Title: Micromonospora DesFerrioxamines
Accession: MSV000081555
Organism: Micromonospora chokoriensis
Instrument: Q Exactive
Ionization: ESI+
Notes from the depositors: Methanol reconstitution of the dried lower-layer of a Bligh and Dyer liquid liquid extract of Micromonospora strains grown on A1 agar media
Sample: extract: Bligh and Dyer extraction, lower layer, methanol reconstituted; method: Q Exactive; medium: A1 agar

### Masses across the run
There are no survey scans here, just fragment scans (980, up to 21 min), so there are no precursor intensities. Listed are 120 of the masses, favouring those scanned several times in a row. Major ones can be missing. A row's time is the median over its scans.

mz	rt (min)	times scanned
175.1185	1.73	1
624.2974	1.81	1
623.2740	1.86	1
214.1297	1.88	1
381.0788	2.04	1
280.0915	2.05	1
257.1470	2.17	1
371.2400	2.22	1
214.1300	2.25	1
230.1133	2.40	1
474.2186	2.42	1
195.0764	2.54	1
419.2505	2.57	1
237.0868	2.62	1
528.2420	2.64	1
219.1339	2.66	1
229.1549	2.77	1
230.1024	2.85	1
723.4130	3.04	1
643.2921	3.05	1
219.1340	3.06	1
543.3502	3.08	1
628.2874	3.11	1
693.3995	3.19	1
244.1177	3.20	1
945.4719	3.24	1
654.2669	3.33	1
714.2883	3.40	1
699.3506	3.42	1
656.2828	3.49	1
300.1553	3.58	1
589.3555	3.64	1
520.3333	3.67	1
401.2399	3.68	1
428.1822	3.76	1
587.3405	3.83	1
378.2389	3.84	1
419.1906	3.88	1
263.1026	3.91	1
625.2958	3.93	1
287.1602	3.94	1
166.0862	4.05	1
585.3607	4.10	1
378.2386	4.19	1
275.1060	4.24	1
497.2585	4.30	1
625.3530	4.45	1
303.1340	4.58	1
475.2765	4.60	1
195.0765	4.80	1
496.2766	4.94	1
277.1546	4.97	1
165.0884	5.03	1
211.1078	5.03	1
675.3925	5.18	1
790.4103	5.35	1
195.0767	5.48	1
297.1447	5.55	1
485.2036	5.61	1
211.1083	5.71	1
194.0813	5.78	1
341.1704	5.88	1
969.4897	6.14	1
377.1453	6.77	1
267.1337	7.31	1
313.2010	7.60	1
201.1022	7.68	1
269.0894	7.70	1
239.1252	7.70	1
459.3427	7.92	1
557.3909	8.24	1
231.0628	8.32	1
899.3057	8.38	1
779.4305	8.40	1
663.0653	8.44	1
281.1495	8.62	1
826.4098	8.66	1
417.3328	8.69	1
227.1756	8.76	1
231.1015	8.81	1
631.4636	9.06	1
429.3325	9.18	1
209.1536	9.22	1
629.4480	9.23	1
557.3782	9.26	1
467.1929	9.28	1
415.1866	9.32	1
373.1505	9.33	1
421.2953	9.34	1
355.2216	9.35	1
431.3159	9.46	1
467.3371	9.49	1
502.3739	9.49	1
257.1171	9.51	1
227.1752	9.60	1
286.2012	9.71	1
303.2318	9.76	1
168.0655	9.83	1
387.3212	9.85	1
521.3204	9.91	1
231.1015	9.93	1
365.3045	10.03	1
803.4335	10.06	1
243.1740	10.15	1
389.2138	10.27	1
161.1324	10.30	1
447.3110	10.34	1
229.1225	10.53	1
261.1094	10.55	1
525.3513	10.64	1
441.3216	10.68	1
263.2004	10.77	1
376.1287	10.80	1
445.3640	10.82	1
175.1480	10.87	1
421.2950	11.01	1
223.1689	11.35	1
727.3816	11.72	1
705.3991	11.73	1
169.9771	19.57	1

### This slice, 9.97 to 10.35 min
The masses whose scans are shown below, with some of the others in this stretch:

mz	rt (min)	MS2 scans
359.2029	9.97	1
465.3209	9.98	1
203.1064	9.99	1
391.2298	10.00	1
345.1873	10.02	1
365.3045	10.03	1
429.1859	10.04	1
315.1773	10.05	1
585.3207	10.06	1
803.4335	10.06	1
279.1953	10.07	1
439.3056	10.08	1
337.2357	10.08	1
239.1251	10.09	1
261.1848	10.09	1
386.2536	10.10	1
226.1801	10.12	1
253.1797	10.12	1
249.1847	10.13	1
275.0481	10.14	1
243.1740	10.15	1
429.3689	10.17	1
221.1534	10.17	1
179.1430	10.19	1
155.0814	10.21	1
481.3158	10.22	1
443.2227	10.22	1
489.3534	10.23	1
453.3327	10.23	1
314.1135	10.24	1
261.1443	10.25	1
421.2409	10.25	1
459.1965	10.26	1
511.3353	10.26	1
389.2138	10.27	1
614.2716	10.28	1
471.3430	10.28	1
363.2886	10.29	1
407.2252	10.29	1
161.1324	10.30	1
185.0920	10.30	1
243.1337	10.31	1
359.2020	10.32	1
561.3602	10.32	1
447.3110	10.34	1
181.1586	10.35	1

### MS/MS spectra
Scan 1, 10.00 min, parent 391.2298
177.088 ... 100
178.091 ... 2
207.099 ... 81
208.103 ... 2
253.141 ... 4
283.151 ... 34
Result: Neutral formula C15H30N6O6 ([M+H]+); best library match Hexa(methoxymethyl)melamine, SMILES COCN(COC)c1nc(N(COC)COC)nc(N(COC)COC)n1.
Peak assignments:
m/z 177.088 C7H9N6+
m/z 207.099 C8H11N6O+

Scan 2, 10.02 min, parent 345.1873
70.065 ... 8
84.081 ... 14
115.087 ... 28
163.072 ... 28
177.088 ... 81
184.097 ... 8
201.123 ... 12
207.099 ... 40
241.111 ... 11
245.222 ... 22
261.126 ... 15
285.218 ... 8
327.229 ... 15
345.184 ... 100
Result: By mass alone: 115.087 C5H11N2O+, 84.081 C5H10N+, 70.065 C4H8N+. Commonly read as 84.081 (lysine or pipecolate immonium), though other structures fit.

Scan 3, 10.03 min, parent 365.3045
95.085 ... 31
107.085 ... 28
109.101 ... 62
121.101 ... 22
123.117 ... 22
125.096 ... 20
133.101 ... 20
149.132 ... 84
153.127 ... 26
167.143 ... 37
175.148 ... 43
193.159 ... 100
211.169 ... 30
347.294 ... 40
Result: The ion is C23H41O3+. (p = 0.99).
Peak assignments:
m/z 95.085 C7H11+
m/z 107.085 C8H11+
m/z 109.101 C8H13+
m/z 121.101 C9H13+
m/z 123.117 C9H15+
m/z 125.096 C8H13O+
m/z 133.101 C10H13+
m/z 149.132 C11H17+
m/z 153.127 C10H17O+
m/z 167.143 C11H19O+ (loss of C12H22O2)
m/z 175.148 C13H19+ (loss of C10H22O3)
m/z 193.159 C13H21O+ (loss of C10H20O2)
m/z 211.169 C13H23O2+ (loss of C10H18O)
m/z 347.294 C23H39O2+ (loss of H2O)

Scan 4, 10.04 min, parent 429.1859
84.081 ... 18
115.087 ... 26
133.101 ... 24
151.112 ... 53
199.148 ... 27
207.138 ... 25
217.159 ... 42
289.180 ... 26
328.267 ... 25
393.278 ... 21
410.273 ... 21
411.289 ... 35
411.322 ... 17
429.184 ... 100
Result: Appears at about the same time as scan 1, and together they fit one molecule, C15H30N6O6, as [M+H]+ there and [M+K]+ here. [M+K]+ of C15H30N6O6, probably Hexa(methoxymethyl)melamine, COCN(COC)c1nc(N(COC)COC)nc(N(COC)COC)n1. This ion alone may not settle the call. (p = 0.82).
Peak assignments:
m/z 84.081 C5H10N+
m/z 115.087 C5H11N2O+
m/z 133.101 C10H13+
m/z 151.112 C10H15O+
m/z 289.180 C14H26KN4+ (loss of CH4N2O6)
m/z 429.184 precursor

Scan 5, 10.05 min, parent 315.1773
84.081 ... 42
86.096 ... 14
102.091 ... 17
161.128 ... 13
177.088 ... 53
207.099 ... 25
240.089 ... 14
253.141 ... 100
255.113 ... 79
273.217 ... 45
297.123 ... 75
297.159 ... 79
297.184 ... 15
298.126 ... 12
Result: By mass alone: 161.128 C7H17N2O2+, 102.091 C5H12NO+, 86.096 C5H12N+, 84.081 C5H10N+. Commonly read as 84.081 (lysine or pipecolate immonium), though other structures fit.

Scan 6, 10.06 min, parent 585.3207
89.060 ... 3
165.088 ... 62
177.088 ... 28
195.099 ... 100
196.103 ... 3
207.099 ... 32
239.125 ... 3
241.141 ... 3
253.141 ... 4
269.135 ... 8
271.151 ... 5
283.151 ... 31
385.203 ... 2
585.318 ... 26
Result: Unknown.

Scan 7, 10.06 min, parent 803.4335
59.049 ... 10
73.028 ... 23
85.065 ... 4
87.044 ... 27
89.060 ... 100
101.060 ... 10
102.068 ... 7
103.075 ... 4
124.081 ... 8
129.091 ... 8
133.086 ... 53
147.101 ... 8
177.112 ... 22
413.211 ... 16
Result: [2M+Na]+ of C15H30N6O6, probably Hexa(methoxymethyl)melamine, COCN(COC)c1nc(N(COC)COC)nc(N(COC)COC)n1. This ion alone may not settle the call. (p = 0.84).
Peak assignments:
m/z 59.049 C3H7O+
m/z 73.028 C3H5O2+
m/z 87.044 C4H7O2+
m/z 89.060 C4H9O2+
m/z 101.060 C5H9O2+
m/z 103.075 C5H11O2+
m/z 129.091 C7H13O2+
m/z 133.086 C6H13O3+
m/z 147.101 C7H15O3+
m/z 177.112 C8H17O4+

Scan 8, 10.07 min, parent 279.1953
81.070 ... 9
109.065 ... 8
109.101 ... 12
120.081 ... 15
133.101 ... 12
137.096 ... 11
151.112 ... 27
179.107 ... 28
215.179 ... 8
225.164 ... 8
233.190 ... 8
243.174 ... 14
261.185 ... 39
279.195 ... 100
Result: Neutral losses: H2O to 261.185, 2 H2O to 243.174, CH2O2 to 233.190, 3 H2O to 225.164. By mass alone: 151.112 C10H15O+, 137.096 C9H13O+, 133.101 C10H13+, 109.101 C8H13+, 109.065 C7H9O+, 81.070 C6H9+.

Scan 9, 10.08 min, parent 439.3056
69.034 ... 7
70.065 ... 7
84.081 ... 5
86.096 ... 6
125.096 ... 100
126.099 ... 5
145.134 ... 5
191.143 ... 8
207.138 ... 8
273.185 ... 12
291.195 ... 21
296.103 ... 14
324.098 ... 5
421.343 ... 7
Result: By mass alone: 145.134 C7H17N2O+, 125.096 C8H13O+, 86.096 C5H12N+, 84.081 C5H10N+, 70.065 C4H8N+, 69.034 C4H5O+.

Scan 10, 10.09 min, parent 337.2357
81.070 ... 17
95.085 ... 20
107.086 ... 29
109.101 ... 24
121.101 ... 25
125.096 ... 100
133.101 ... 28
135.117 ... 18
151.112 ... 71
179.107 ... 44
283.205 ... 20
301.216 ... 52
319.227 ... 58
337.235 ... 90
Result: By mass alone: 151.112 C10H15O+, 135.117 C10H15+, 133.101 C10H13+, 125.096 C8H13O+, 121.101 C9H13+, 109.101 C8H13+, 107.086 C8H11+, 95.085 C7H11+, 81.070 C6H9+.

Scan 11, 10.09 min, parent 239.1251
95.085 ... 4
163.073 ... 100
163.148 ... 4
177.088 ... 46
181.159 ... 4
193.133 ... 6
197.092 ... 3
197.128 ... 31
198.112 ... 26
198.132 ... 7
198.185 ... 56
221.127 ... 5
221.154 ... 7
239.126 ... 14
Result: Tentative composition C11H20NaO4+. This spectrum alone may not be enough to confirm it. (p = 0.74).
Peak assignments:
m/z 163.073 C8H12NaO2+ (loss of C3H8O2)
m/z 177.088 C9H14NaO2+ (loss of C2H6O2)
m/z 239.126 precursor

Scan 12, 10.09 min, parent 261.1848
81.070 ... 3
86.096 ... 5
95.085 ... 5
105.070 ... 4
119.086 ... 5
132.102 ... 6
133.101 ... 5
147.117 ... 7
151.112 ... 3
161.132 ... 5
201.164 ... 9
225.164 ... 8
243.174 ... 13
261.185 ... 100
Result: Neutral losses: H2O to 243.174, 2 H2O to 225.164, C2H4O2 to 201.164. By mass alone: 161.132 C12H17+, 151.112 C10H15O+, 147.117 C11H15+, 133.101 C10H13+, 119.086 C9H11+, 105.070 C8H9+, 95.085 C7H11+, 86.096 C5H12N+, 81.070 C6H9+. Commonly read as 86.096 (leucine or isoleucine immonium), though other structures fit.

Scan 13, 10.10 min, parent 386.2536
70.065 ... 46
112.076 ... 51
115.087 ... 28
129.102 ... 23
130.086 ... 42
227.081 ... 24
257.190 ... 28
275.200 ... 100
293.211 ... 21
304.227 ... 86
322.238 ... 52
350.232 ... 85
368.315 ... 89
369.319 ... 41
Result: C20H36NO6+; most likely C20H35NO6 as [M+H]+. No structure assigned. (p = 0.98). Likely class: Carboxylic acids and derivatives.
Peak assignments:
m/z 70.065 C4H8N+
m/z 112.076 C6H10NO+
m/z 130.086 C6H12NO2+
m/z 257.190 C18H25O+
m/z 275.200 C18H27O2+
m/z 293.211 C18H29O3+ (loss of C2H7NO3)
m/z 304.227 C19H30NO2+
m/z 322.238 C19H32NO3+ (loss of CH2O2 + H2O)
m/z 350.232 C20H32NO4+ (loss of 2 H2O)

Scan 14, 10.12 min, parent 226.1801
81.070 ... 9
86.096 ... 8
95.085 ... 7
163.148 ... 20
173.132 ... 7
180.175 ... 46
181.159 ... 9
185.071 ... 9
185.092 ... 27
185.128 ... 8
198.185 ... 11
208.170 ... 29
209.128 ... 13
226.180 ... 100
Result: The ion is C13H24NO2+. (p = 0.99).
Peak assignments:
m/z 81.070 C6H9+ (loss of C7H15NO2)
m/z 86.096 C5H12N+ (loss of C8H12O2)
m/z 95.085 C7H11+ (loss of C6H13NO2)
m/z 163.148 C12H19+ (loss of CH5NO2)
m/z 173.132 C13H17+ (loss of 2 H2O + NH3)
m/z 180.175 C12H22N+ (loss of CH2O2)
m/z 181.159 C12H21O+ (loss of CH3NO)
m/z 198.185 C12H24NO+ (loss of CO)
m/z 208.170 C13H22NO+ (loss of H2O)
m/z 226.180 precursor

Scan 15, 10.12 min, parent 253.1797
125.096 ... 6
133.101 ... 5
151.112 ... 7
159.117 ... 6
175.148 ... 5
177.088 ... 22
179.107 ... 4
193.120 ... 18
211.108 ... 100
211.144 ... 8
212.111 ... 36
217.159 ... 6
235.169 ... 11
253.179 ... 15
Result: C15H25O3+; most likely C15H24O3 as [M+H]+. No structure assigned. Some main peaks are unassigned, so the spectrum may be mixed.

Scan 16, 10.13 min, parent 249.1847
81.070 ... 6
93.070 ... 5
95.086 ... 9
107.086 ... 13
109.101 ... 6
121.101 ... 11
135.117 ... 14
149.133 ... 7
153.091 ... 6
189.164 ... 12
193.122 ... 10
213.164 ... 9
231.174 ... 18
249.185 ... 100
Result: The ion is C16H25O2+. (p = 1.00).
Peak assignments:
m/z 81.070 C6H9+ (loss of C10H16O2)
m/z 93.070 C7H9+ (loss of C9H16O2)
m/z 95.086 C7H11+ (loss of C9H14O2)
m/z 107.086 C8H11+ (loss of C8H14O2)
m/z 109.101 C8H13+ (loss of C8H12O2)
m/z 121.101 C9H13+ (loss of C7H12O2)
m/z 135.117 C10H15+ (loss of C6H10O2)
m/z 149.133 C11H17+ (loss of C5H8O2)
m/z 153.091 C9H13O2+ (loss of C7H12)
m/z 189.164 C14H21+ (loss of C2H4O2)
m/z 193.122 C12H17O2+ (loss of C4H8)
m/z 213.164 C16H21+ (loss of 2 H2O)
m/z 231.174 C16H23O+ (loss of H2O)
m/z 249.185 precursor

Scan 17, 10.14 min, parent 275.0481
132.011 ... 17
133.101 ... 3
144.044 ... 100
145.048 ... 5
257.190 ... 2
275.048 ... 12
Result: C13H11N2O3S+; most likely C13H10N2O3S as [M+H]+. No structure assigned. (p = 0.97).
Peak assignments:
m/z 132.011 C4H6NO2S+ (loss of C9H5NO)
m/z 144.044 C9H6NO+ (loss of C4H5NO2S)
m/z 275.048 precursor
Ranked candidates for C13H10N2O3S [M+H]+:
Indolokine A4, O=C(C1=NC(C(=O)O)CS1)c1c[nH]c2ccccc12 (49%)
not listed (51%)

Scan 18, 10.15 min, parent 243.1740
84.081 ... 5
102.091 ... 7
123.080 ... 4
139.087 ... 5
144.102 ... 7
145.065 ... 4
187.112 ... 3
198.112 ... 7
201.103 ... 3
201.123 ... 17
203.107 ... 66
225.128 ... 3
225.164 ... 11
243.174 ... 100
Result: Tentative composition C17H23O+.

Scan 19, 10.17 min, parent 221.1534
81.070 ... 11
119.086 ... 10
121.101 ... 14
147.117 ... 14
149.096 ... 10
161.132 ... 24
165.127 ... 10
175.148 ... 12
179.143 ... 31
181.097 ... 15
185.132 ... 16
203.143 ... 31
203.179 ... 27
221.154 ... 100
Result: C14H21O2+; most likely C14H20O2 as [M+H]+. No structure assigned. (p = 0.84).
Peak assignments:
m/z 81.070 C6H9+ (loss of C8H12O2)
m/z 119.086 C9H11+ (loss of C5H10O2)
m/z 121.101 C9H13+ (loss of C5H8O2)
m/z 147.117 C11H15+ (loss of C3H6O2)
m/z 149.096 C10H13O+ (loss of C4H8O)
m/z 161.132 C12H17+ (loss of C2H4O2)
m/z 165.127 C11H17O+ (loss of C3H4O)
m/z 175.148 C13H19+ (loss of CH2O2)
m/z 179.143 C12H19O+ (loss of C2H2O)
m/z 185.132 C14H17+ (loss of 2 H2O)
m/z 203.143 C14H19O+ (loss of H2O)
m/z 221.154 precursor

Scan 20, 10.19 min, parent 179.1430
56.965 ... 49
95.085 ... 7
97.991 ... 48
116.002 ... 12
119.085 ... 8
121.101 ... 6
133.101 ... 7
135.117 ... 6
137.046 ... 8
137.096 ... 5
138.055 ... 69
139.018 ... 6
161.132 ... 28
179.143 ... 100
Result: The ion is C12H19O+. Some main peaks are unassigned, so the spectrum may be mixed.

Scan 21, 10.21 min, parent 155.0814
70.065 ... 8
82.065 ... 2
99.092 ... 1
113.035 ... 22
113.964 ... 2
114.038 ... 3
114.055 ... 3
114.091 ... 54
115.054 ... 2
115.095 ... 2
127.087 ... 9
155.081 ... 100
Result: The ion is C7H11N2O2+.

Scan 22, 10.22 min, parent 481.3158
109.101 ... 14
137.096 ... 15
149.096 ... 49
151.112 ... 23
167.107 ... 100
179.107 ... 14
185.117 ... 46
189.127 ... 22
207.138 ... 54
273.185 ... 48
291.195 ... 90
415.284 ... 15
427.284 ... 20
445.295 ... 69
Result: Best formula C27H44O7 as [M+H]+; not identified further.
Peak assignments:
m/z 109.101 C8H13+
m/z 137.096 C9H13O+
m/z 149.096 C10H13O+
m/z 151.112 C10H15O+
m/z 167.107 C10H15O2+
m/z 179.107 C11H15O2+
m/z 185.117 C10H17O3+
m/z 189.127 C13H17O+
m/z 207.138 C13H19O2+
m/z 273.185 C18H25O2+
m/z 291.195 C18H27O3+ (loss of C9H18O4)
m/z 415.284 C26H39O4+
m/z 427.284 C27H39O4+ (loss of 3 H2O)
m/z 445.295 C27H41O5+ (loss of 2 H2O)

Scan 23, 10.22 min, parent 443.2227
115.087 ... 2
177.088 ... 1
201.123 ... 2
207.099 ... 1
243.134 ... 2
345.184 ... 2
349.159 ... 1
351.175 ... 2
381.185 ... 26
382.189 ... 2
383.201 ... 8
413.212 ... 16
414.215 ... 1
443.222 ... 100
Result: Tentative composition C16H32N6NaO7+. (p = 0.66).
Peak assignments:
m/z 115.087 C5H11N2O+
m/z 201.123 C9H17N2O3+
m/z 243.134 C11H19N2O4+
m/z 351.175 C13H24N6NaO4+ (loss of C3H8O3)
m/z 381.185 C14H26N6NaO5+ (loss of C2H6O2)
m/z 383.201 C14H28N6NaO5+ (loss of C2H4O2)
m/z 413.212 C15H30N6NaO6+ (loss of CH2O)
m/z 443.222 precursor

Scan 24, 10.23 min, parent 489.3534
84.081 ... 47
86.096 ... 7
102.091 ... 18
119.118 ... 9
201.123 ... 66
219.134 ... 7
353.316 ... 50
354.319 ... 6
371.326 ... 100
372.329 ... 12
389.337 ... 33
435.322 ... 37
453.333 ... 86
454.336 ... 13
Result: Tentative composition C25H49N2O7+. This ion alone may not settle the call. (p = 0.80).
Peak assignments:
m/z 84.081 C5H10N+
m/z 86.096 C5H12N+
m/z 102.091 C5H12NO+
m/z 119.118 C5H15N2O+
m/z 201.123 C9H17N2O3+
m/z 219.134 C9H19N2O4+
m/z 353.316 C21H41N2O2+ (loss of C4H8O5)
m/z 371.326 C21H43N2O3+ (loss of C4H6O4)
m/z 389.337 C21H45N2O4+ (loss of C4H4O3)
m/z 435.322 C25H43N2O4+ (loss of 3 H2O)
m/z 453.333 C25H45N2O5+ (loss of 2 H2O)

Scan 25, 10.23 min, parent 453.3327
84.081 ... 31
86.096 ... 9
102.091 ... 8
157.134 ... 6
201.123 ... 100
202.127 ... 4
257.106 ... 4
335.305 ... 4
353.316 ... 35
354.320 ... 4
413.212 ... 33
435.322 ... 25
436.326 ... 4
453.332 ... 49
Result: Tentative composition C25H45N2O5+. (p = 0.75).
Peak assignments:
m/z 84.081 C5H10N+
m/z 86.096 C5H12N+
m/z 102.091 C5H12NO+
m/z 157.134 C8H17N2O+
m/z 201.123 C9H17N2O3+
m/z 353.316 C21H41N2O2+ (loss of C4H4O3)
m/z 435.322 C25H43N2O4+ (loss of H2O)
m/z 453.332 precursor

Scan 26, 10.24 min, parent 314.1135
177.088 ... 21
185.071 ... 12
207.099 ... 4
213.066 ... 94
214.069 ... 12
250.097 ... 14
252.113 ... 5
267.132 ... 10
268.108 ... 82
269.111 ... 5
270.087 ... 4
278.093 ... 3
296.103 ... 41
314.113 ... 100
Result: [M+H]+ of C16H15N3O4; best candidate, uncertain: CC(O)C(NC(=O)c1cc2c(cn1)[nH]c1ccccc12)C(=O)O. (p = 0.60).
Peak assignments:
m/z 185.071 C11H9N2O+ (loss of C5H7NO3)
m/z 213.066 C12H9N2O2+ (loss of C4H7NO2)
m/z 250.097 C15H12N3O+ (loss of CH2O2 + H2O)
m/z 252.113 C15H14N3O+ (loss of CH2O3)
m/z 268.108 C15H14N3O2+ (loss of CH2O2)
m/z 270.087 C14H12N3O3+ (loss of C2H4O)
m/z 296.103 C16H14N3O3+ (loss of H2O)
m/z 314.113 precursor
Ranked candidates for C16H15N3O4 [M+H]+:
CC(O)C(NC(=O)c1cc2c(cn1)[nH]c1ccccc12)C(=O)O (60%)
not listed (40%)

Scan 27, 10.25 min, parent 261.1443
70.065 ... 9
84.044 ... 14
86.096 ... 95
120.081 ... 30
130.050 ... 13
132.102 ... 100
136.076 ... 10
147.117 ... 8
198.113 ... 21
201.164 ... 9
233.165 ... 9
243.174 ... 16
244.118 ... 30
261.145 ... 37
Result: Level 3: C11H20N2O5 | [M+H]+ | gamma-Glutamylleucine or isomer | CC(C)CC(NC(=O)CCC(N)C(=O)O)C(=O)O.
Peak assignments:
m/z 84.044 C4H6NO+ (loss of C7H15NO4)
m/z 86.096 C5H12N+ (loss of C6H9NO5)
m/z 130.050 C5H8NO3+ (loss of C6H13NO2)
m/z 132.102 C6H14NO2+ (loss of C5H7NO3)
m/z 198.113 C10H16NO3+ (loss of CH5NO2)
m/z 244.118 C11H18NO5+ (loss of NH3)
m/z 261.145 precursor

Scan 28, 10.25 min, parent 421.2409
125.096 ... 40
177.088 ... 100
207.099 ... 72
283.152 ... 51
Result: [M+H]+ of C16H32N6O7, probably COCOCN(COC)c1nc(N(COC)COC)nc(N(COC)COC)n1. (p = 0.71). Likely class: Organonitrogen compounds. This scan alone may not settle the call.
Peak assignments:
m/z 125.096 C8H13O+
m/z 177.088 C7H9N6+
m/z 207.099 C8H11N6O+
m/z 283.152 C13H21N3O4+•
Ranked candidates for C16H32N6O7 [M+H]+:
COCOCN(COC)c1nc(N(COC)COC)nc(N(COC)COC)n1 (71%)
not listed (29%)

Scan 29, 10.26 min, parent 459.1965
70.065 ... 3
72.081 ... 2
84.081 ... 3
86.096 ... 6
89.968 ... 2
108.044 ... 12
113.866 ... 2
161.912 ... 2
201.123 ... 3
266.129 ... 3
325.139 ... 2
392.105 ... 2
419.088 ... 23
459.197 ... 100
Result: Elutes with scan 28, and the two masses fit one molecule, C16H32N6O7, as [M+H]+ there and [M+K]+ here. Without that clue: By mass alone: 108.044 C6H6NO+, 86.096 C5H12N+, 84.081 C5H10N+, 72.081 C4H10N+, 70.065 C4H8N+. Commonly read as 86.096 (leucine or isoleucine immonium), though other structures fit.

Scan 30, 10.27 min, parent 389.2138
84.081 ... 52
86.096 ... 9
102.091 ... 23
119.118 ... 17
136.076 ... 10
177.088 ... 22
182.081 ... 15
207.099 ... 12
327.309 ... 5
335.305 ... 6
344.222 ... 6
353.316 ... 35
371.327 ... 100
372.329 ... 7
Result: C15H29N6O6+; most likely C15H28N6O6 as [M+H]+. No structure assigned. This scan alone may not settle the call. (p = 0.82).
Peak assignments:
m/z 84.081 C5H10N+
m/z 86.096 C5H12N+
m/z 102.091 C5H12NO+
m/z 119.118 C5H15N2O+
m/z 136.076 C8H10NO+
m/z 177.088 C7H9N6+
m/z 182.081 C9H12NO3+
m/z 207.099 C8H11N6O+
Ranked candidates for C15H28N6O6 [M+H]+:
COCN(COC)c1nc(N(COC)COC)nc(N2COC(C)OC2)n1 (9%)
COCN(COC)c1nc(N(COC)COC)nc(N(COC)C(C)=O)n1 (in silico) (3%)
not listed (88%)

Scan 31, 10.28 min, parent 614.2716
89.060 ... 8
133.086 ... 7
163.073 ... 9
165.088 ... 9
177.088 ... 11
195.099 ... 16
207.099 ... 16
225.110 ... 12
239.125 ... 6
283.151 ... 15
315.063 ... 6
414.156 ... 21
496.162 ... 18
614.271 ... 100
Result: By mass alone: 133.086 C6H13O3+, 89.060 C4H9O2+. Commonly read as 133.086 (polyethylene glycol unit), 89.060 (polyethylene glycol unit), though other structures fit.

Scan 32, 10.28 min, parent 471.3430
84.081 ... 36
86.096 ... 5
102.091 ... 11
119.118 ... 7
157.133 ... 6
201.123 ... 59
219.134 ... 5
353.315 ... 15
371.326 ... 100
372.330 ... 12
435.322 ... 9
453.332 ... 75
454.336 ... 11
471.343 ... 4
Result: Tentative composition C25H47N2O6+. (p = 0.83).
Peak assignments:
m/z 84.081 C5H10N+
m/z 86.096 C5H12N+
m/z 102.091 C5H12NO+
m/z 119.118 C5H15N2O+
m/z 157.133 C8H17N2O+
m/z 201.123 C9H17N2O3+
m/z 219.134 C9H19N2O4+
m/z 353.315 C21H41N2O2+ (loss of C4H6O4)
m/z 371.326 C21H43N2O3+ (loss of C4H4O3)
m/z 435.322 C25H43N2O4+ (loss of 2 H2O)
m/z 453.332 C25H45N2O5+ (loss of H2O)
m/z 471.343 precursor

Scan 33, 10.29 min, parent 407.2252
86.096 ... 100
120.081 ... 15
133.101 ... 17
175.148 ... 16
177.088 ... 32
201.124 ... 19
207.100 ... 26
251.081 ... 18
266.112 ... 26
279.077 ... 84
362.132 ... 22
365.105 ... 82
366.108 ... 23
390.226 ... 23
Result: Tentative composition C15H31N6O7+. This ion alone may not settle the call.

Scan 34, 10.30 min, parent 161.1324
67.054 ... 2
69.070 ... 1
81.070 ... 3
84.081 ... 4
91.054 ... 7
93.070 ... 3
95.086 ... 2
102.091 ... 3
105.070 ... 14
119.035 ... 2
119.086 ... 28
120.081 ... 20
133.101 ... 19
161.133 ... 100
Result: Neutral losses: C2H4 to 133.101, C3H6 to 119.086, C4H8 to 105.070, C5H8 to 93.070. By mass alone: 133.101 C10H13+, 119.086 C9H11+, 105.070 C8H9+, 95.086 C7H11+, 93.070 C7H9+, 91.054 C7H7+, 81.070 C6H9+, 67.054 C5H7+. Commonly read as 91.054 (benzyl or tropylium), though other structures fit.

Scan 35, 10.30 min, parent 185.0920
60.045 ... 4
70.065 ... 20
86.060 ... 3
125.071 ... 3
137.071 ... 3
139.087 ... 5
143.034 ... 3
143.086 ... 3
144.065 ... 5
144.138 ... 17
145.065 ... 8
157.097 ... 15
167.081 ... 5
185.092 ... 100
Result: C8H13N2O3+; most likely C8H12N2O3 as [M+H]+. No structure assigned. (p = 0.82).
Peak assignments:
m/z 60.045 C2H6NO+ (loss of C6H7NO2)
m/z 70.065 C4H8N+ (loss of C4H5NO3)
m/z 86.060 C4H8NO+ (loss of C4H5NO2)
m/z 125.071 C6H9N2O+ (loss of C2H4O2)
m/z 137.071 C7H9N2O+ (loss of CH4O2)
m/z 139.087 C7H11N2O+ (loss of CH2O2)
m/z 144.065 C6H10NO3+ (loss of C2H3N)
m/z 157.097 C7H13N2O2+ (loss of CO)
m/z 167.081 C8H11N2O2+ (loss of H2O)
m/z 185.092 precursor
Ranked candidates for C8H12N2O3 [M+H]+:
O=C1NC(CO)C(=O)N2CCCC12 (13%)
O=C1C(CO)NC(=O)N2CCCC12 (3%)
not listed (84%)

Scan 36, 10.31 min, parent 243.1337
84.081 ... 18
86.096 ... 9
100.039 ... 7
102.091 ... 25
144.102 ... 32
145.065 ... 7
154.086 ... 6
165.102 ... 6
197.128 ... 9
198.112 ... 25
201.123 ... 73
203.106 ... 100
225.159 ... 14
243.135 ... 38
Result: The ion is C11H19N2O4+. (p = 1.00).
Peak assignments:
m/z 84.081 C5H10N+ (loss of C6H9NO4)
m/z 86.096 C5H12N+ (loss of C6H7NO4)
m/z 100.039 C4H6NO2+ (loss of C7H13NO2)
m/z 102.091 C5H12NO+ (loss of C6H7NO3)
m/z 144.102 C7H14NO2+ (loss of C4H5NO2)
m/z 145.065 C10H9O+
m/z 154.086 C8H12NO2+ (loss of C3H7NO2)
m/z 165.102 C9H13N2O+ (loss of C2H6O3)
m/z 197.128 C10H17N2O2+ (loss of CH2O2)
m/z 198.112 C10H16NO3+ (loss of CH3NO)
m/z 201.123 C9H17N2O3+ (loss of C2H2O)
m/z 243.135 precursor

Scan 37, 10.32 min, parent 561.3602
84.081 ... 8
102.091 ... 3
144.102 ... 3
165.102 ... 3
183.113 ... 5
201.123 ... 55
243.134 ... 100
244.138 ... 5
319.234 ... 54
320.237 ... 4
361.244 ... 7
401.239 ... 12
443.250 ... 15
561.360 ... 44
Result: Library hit: deferoxamine; C25H48N6O8; [M+H]+; CC(=O)N(O)CCCCCNC(=O)CCC(=O)N(O)CCCCCNC(=O)CCC(=O)N(O)CCCCCN.
Peak assignments:
m/z 84.081 C5H10N+
m/z 102.091 C5H12NO+
m/z 144.102 C7H14NO2+ from *CCCCCN(O)C(C)=O
m/z 165.102 C9H13N2O+
m/z 183.113 C9H15N2O2+
m/z 201.123 C9H17N2O3+
m/z 243.134 C11H19N2O4+ from *C(=O)CCC(=O)NCCCCCN(O)C(C)=O
m/z 319.234 C14H31N4O4+ from *N(O)CCCCCNC(=O)CCC(=O)N(O)CCCCCN
m/z 361.244 C16H33N4O5+
m/z 401.239 C18H33N4O6+ (loss of C7H16N2O2)
m/z 443.250 C20H35N4O7+ (loss of C5H14N2O)
m/z 561.360 precursor

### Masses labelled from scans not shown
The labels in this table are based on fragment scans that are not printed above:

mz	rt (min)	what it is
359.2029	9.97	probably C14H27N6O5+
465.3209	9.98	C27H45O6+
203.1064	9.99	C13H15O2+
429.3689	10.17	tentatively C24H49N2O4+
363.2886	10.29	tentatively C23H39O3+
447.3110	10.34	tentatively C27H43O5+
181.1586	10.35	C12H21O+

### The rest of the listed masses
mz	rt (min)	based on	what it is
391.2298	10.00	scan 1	putatively Hexa(methoxymethyl)melamine, C15H30N6O6 [M+H]+, usually a lab contaminant
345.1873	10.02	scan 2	unlabelled
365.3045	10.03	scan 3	C23H41O3+
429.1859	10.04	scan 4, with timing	probably [M+K]+ of the molecule that gives 391.2298 (putatively Hexa(methoxymethyl)melamine), usually a lab contaminant
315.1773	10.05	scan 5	unlabelled
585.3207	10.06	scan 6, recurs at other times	unlabelled (perhaps background, or a peak's tail)
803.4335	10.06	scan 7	likely Hexa(methoxymethyl)melamine, C15H30N6O6 [2M+Na]+, usually a lab contaminant
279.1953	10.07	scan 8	unlabelled
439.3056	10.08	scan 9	unlabelled
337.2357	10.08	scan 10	unlabelled
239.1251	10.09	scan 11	tentatively C11H20NaO4+
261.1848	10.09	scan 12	unlabelled
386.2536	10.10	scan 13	probably C20H35NO6 [M+H]+
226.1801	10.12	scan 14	C13H24NO2+
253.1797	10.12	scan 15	probably C15H24O3 [M+H]+ (the spectrum may be mixed)
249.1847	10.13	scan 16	C16H25O2+
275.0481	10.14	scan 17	probably C13H10N2O3S [M+H]+
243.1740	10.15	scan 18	tentatively C17H23O+
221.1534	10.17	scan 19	probably C14H20O2 [M+H]+
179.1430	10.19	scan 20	probably C12H19O+ (the spectrum may be mixed)
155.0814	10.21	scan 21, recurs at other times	probably C7H11N2O2+ (perhaps background, or a peak's tail)
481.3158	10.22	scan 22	probably C27H44O7 [M+H]+
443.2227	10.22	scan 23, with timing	probably [M+Na]+ of the molecule that gives 421.2409 (likely COCOCN(COC)c1nc(N(COC)COC)nc(N(COC)COC)n1), usually a lab contaminant
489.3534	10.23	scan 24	tentatively C25H49N2O7+
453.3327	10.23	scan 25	tentatively C25H45N2O5+
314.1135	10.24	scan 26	tentatively CC(O)C(NC(=O)c1cc2c(cn1)[nH]c1ccccc12)C(=O)O, C16H15N3O4 [M+H]+
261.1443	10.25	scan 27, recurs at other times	tentatively gamma-Glutamylleucine or an isomer, C11H20N2O5 [M+H]+ (perhaps background, or a peak's tail)
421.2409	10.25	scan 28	likely COCOCN(COC)c1nc(N(COC)COC)nc(N(COC)COC)n1, C16H32N6O7 [M+H]+, usually a lab contaminant
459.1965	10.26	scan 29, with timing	probably [M+K]+ of the molecule that gives 421.2409 (likely COCOCN(COC)c1nc(N(COC)COC)nc(N(COC)COC)n1), usually a lab contaminant
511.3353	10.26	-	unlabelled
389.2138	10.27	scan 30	probably C15H28N6O6 [M+H]+
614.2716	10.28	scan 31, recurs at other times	unlabelled (perhaps background, or a peak's tail)
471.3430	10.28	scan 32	tentatively C25H47N2O6+
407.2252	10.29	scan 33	tentatively C15H31N6O7+
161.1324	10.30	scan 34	unlabelled
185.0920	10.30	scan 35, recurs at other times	probably C8H12N2O3 [M+H]+ (perhaps background, or a peak's tail)
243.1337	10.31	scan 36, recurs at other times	C11H19N2O4+ (perhaps background, or a peak's tail)
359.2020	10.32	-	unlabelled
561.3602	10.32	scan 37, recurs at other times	putatively deferoxamine, C25H48N6O8 [M+H]+ (perhaps background, or a peak's tail)

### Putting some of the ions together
- At 10.00 min, 2 masses probably come from one molecule, putatively Hexa(methoxymethyl)melamine (C15H30N6O6), usually a lab contaminant: 391.2298 [M+H]+ and 429.1859 [M+K]+.
- At 10.25 min, 3 masses probably come from one molecule, likely COCOCN(COC)c1nc(N(COC)COC)nc(N(COC)COC)n1 (C16H32N6O7), usually a lab contaminant: 421.2409 [M+H]+, 443.2227 [M+Na]+ and 459.1965 [M+K]+.